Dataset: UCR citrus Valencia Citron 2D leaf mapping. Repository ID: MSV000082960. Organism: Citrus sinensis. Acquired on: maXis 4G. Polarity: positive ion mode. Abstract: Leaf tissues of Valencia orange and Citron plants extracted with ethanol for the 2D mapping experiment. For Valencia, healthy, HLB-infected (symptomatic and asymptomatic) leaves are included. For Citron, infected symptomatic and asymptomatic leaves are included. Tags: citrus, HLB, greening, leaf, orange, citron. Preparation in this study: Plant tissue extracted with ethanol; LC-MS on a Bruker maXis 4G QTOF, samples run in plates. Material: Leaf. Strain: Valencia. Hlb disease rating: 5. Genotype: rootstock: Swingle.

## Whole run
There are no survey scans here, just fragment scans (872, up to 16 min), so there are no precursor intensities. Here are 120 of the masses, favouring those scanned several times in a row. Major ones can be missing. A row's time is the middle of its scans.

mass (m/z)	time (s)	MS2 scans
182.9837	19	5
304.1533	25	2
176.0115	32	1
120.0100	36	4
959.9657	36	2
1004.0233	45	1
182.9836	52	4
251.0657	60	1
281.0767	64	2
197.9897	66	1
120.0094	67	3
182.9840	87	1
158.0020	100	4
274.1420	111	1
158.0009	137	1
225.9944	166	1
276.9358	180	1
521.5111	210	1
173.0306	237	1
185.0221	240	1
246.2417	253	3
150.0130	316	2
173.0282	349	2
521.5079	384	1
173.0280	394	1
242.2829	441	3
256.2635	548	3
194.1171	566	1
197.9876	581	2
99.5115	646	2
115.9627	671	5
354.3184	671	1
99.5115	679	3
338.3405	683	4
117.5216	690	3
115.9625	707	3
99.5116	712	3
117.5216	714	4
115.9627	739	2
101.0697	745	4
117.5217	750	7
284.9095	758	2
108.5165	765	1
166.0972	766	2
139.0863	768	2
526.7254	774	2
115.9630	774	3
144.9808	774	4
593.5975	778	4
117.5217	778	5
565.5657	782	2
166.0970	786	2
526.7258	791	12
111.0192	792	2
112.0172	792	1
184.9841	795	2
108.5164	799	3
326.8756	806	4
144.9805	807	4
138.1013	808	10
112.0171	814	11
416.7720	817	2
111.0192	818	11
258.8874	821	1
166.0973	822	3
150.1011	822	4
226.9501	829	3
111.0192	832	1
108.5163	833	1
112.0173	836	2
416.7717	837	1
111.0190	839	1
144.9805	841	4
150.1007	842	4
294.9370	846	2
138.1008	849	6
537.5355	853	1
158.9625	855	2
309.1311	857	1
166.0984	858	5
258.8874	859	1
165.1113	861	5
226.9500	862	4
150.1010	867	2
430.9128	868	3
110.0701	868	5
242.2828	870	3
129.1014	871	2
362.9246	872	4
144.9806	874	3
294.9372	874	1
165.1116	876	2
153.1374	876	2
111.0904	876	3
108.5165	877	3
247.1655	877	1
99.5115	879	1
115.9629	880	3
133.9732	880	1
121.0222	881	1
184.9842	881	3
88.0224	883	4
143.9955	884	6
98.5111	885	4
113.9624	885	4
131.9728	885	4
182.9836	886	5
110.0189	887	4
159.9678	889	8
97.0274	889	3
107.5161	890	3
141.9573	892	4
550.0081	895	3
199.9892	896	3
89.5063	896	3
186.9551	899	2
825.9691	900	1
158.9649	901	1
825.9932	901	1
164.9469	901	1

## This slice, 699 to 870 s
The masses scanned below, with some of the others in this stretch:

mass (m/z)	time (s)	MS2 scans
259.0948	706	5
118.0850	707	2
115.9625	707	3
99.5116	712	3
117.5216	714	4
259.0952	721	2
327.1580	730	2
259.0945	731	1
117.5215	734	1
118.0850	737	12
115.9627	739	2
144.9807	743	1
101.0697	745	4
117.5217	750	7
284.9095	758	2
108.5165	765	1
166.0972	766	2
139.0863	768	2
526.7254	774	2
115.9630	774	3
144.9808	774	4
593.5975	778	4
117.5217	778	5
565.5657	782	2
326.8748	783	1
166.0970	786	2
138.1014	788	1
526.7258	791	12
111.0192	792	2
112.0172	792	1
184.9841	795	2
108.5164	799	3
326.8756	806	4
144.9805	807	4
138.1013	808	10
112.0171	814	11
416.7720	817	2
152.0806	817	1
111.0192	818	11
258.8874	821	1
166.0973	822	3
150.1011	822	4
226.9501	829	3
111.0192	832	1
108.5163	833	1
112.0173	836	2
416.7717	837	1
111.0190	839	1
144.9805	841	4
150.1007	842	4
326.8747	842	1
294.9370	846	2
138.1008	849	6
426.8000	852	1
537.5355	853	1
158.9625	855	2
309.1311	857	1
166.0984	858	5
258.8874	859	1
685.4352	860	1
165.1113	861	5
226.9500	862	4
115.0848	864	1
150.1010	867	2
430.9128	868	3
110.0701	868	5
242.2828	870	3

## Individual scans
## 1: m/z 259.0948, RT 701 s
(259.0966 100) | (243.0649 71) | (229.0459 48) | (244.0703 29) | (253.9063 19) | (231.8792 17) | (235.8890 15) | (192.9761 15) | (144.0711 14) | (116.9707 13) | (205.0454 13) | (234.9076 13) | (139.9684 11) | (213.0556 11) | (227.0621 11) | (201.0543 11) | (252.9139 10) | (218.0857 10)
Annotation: Composition C15H15O4+; not identified further. This scan alone may not settle the call.

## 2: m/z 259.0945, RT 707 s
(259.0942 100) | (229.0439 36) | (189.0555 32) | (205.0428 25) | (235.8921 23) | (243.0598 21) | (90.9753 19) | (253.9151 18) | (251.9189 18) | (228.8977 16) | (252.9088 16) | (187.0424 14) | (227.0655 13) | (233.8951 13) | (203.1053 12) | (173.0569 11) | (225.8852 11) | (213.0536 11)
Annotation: Ion formula probably C15H15O4+. This scan alone may not settle the call. Much of the strong signal is not assigned to this ion.

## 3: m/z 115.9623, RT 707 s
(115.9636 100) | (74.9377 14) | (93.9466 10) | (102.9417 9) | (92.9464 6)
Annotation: Likely inorganic or metal-containing ion.

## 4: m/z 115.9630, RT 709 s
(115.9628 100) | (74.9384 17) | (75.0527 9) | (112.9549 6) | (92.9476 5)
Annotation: Likely inorganic or metal-containing ion. This scan alone may not settle the call.

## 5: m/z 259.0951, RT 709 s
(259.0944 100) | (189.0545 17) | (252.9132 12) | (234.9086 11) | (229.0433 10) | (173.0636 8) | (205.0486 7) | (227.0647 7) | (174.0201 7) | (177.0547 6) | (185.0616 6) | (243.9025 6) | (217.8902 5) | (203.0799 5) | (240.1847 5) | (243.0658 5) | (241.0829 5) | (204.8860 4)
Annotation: Composition C15H15O4+; not identified further. This scan alone may not settle the call.

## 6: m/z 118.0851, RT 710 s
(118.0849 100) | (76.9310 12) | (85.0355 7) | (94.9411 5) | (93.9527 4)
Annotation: Ion formula probably C5H12NO2+. This scan alone may not settle the call.

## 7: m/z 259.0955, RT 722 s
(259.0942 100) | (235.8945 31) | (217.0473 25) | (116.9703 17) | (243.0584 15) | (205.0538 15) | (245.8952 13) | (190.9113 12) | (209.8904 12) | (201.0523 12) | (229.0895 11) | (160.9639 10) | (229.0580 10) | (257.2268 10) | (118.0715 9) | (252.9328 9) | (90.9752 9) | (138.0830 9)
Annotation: Composition C15H15O4+; not identified further. This scan alone may not settle the call.

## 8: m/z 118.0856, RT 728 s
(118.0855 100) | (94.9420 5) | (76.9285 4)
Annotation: Composition C5H12NO2+; not identified further. This scan alone may not settle the call.

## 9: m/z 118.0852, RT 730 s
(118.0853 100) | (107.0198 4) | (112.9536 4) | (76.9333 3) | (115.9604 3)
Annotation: Ion formula probably C5H12NO2+. This scan alone may not settle the call.

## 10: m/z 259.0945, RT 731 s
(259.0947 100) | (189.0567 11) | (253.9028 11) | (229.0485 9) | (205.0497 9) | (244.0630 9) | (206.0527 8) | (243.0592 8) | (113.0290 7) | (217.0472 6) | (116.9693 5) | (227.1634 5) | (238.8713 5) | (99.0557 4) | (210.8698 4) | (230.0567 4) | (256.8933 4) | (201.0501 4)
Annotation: Composition C15H15O4+; not identified further. This scan alone may not settle the call.

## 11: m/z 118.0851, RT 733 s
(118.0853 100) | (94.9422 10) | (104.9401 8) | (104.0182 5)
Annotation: Ion formula probably C5H12NO2+. This scan alone may not settle the call.

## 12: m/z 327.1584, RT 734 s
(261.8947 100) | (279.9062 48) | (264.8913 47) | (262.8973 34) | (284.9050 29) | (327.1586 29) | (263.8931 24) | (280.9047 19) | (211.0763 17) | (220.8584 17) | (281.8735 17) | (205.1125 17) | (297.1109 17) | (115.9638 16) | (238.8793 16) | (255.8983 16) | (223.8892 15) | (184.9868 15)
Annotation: Ion formula probably C20H23O4+. This scan alone may not settle the call. Much of the strong signal is not assigned to this ion.

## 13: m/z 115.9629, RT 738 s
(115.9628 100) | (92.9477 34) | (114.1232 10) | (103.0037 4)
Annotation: Likely inorganic or metal-containing ion. This scan alone may not settle the call.

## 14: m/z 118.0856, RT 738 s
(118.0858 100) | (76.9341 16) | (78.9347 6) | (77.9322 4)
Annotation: Composition C5H12NO2+; not identified further. This scan alone may not settle the call.

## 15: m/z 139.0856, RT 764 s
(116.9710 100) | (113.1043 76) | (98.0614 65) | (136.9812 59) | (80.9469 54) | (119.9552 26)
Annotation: Ion formula probably C7H11N2O+. This scan alone may not settle the call.

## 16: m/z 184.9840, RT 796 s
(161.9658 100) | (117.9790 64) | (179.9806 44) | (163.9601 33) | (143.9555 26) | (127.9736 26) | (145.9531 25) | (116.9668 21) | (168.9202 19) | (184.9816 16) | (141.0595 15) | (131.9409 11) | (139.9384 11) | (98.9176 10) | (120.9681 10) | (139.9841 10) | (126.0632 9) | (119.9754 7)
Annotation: Likely inorganic or metal-containing ion.

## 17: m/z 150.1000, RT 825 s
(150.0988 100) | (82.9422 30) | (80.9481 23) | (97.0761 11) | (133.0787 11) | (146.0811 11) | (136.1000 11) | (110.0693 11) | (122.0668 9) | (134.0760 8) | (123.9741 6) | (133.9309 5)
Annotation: No annotation.

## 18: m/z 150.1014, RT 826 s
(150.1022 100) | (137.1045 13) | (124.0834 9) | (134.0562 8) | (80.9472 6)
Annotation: Ion formula probably C8H12N3+. This scan alone may not settle the call.

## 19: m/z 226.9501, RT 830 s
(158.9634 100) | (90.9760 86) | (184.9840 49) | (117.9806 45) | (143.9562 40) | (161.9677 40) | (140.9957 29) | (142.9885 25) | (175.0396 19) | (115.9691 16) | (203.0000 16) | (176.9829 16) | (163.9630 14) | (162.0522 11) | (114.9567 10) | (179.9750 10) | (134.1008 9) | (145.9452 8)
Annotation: Likely salt cluster ion.

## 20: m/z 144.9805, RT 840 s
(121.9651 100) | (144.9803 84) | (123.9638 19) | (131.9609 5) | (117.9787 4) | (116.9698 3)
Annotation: Likely inorganic or metal-containing ion.

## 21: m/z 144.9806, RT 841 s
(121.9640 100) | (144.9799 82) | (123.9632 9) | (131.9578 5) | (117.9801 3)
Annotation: Likely inorganic or metal-containing ion.

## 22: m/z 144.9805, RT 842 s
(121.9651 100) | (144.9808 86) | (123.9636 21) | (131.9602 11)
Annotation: Likely inorganic or metal-containing ion.

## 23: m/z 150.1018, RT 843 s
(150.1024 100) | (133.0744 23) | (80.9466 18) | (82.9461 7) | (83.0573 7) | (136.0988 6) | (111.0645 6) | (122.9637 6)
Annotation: Composition C8H12N3+; not identified further. This scan alone may not settle the call.

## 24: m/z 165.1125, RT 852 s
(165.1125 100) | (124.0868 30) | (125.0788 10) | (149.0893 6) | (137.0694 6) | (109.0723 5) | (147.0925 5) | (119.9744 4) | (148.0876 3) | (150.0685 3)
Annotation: Composition C8H13N4+; not identified further. This scan alone may not settle the call.

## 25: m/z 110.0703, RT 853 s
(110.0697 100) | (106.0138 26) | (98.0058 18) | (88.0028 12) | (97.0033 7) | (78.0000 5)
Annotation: Ion formula probably C5H8N3+.

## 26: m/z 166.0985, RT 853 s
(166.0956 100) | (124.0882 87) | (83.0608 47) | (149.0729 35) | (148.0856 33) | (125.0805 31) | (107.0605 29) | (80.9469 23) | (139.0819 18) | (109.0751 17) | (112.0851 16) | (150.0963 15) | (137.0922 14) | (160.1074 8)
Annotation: Composition C8H12N3O+; not identified further. This scan alone may not settle the call.

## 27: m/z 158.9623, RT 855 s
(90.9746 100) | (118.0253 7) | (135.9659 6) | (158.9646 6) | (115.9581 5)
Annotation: Likely salt cluster ion. This scan alone may not settle the call.

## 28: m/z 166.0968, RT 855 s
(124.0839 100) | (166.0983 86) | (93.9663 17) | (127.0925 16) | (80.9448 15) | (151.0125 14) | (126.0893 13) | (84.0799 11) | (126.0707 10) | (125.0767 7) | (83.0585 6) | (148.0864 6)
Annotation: Ion formula probably C8H12N3O+. This scan alone may not settle the call.

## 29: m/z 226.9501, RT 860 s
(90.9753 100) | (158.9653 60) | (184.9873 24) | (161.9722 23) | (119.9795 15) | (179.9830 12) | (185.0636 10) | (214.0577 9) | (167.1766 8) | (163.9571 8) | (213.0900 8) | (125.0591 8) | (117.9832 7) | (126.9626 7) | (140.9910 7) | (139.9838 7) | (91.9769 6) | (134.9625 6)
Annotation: Likely salt cluster ion.

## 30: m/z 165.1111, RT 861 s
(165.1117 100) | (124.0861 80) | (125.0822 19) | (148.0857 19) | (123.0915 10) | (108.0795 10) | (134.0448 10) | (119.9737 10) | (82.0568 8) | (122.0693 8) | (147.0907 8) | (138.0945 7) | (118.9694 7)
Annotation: Ion formula probably C6H14N4Na+. This spectrum alone may not be enough to confirm it.
Peak assignments:
  165.1117 C6H14N4Na+ (precursor)
  148.0857 C6H11N3Na+
  124.0861 C6H10N3+
  122.0693 C4H9N3Na+
  108.0795 C5H11NNa+

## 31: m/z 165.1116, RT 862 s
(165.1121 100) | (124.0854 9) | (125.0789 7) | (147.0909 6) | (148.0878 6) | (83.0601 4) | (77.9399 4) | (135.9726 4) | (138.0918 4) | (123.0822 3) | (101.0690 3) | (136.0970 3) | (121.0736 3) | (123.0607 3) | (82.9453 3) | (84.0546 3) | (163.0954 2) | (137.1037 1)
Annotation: No annotation.

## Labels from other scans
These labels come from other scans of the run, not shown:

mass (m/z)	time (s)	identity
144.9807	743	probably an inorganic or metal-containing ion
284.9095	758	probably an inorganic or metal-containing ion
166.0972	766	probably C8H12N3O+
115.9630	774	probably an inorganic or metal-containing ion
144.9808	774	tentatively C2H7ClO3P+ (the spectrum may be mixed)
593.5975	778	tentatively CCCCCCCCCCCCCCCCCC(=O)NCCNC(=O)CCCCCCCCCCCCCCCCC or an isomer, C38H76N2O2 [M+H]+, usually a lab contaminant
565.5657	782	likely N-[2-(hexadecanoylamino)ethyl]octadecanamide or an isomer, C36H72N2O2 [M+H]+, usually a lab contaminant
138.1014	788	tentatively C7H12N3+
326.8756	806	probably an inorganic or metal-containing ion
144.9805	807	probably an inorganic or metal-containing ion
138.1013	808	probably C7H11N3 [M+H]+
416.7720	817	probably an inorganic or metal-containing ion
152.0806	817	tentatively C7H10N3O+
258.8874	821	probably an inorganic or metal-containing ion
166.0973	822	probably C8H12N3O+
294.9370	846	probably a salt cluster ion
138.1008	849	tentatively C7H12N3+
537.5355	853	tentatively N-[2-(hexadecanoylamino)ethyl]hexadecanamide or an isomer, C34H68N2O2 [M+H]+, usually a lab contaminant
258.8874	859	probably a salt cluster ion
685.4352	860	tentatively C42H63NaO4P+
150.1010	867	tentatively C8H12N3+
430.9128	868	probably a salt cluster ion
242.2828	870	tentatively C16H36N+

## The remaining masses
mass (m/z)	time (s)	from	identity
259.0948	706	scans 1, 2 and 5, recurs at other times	probably C15H15O4+ (perhaps background, or a peak's tail)
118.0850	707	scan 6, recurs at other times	tentatively C5H12NO2+ (perhaps background, or a peak's tail)
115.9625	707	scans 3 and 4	probably an inorganic or metal-containing ion
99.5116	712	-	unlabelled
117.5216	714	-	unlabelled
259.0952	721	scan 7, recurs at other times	probably C15H15O4+ (perhaps background, or a peak's tail)
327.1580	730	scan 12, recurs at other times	tentatively C20H23O4+ (the spectrum may be mixed) (perhaps background, or a peak's tail)
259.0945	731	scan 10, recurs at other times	probably C15H15O4+ (perhaps background, or a peak's tail)
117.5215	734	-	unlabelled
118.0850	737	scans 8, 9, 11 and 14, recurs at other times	probably C5H12NO2+ (perhaps background, or a peak's tail)
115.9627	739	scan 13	probably an inorganic or metal-containing ion
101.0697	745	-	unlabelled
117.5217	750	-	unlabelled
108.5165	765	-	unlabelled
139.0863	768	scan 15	tentatively C7H11N2O+
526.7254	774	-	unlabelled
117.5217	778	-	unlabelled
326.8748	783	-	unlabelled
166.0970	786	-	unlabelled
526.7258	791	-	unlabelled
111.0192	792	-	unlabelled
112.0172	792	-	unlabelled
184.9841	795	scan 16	probably an inorganic or metal-containing ion
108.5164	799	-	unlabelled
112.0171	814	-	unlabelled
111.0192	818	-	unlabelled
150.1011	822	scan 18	tentatively C8H12N3+
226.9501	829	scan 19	probably a salt cluster ion
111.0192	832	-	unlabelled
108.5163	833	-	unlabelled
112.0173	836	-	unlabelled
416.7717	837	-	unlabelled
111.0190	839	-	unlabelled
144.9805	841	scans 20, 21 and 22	probably an inorganic or metal-containing ion
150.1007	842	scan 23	probably C8H12N3+
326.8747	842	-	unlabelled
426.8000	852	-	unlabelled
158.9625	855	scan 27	probably a salt cluster ion
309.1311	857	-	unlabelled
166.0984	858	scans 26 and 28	probably C8H12N3O+
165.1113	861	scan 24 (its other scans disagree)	probably C8H13N4+
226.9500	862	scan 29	probably a salt cluster ion
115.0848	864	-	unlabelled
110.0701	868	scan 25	tentatively C5H8N3+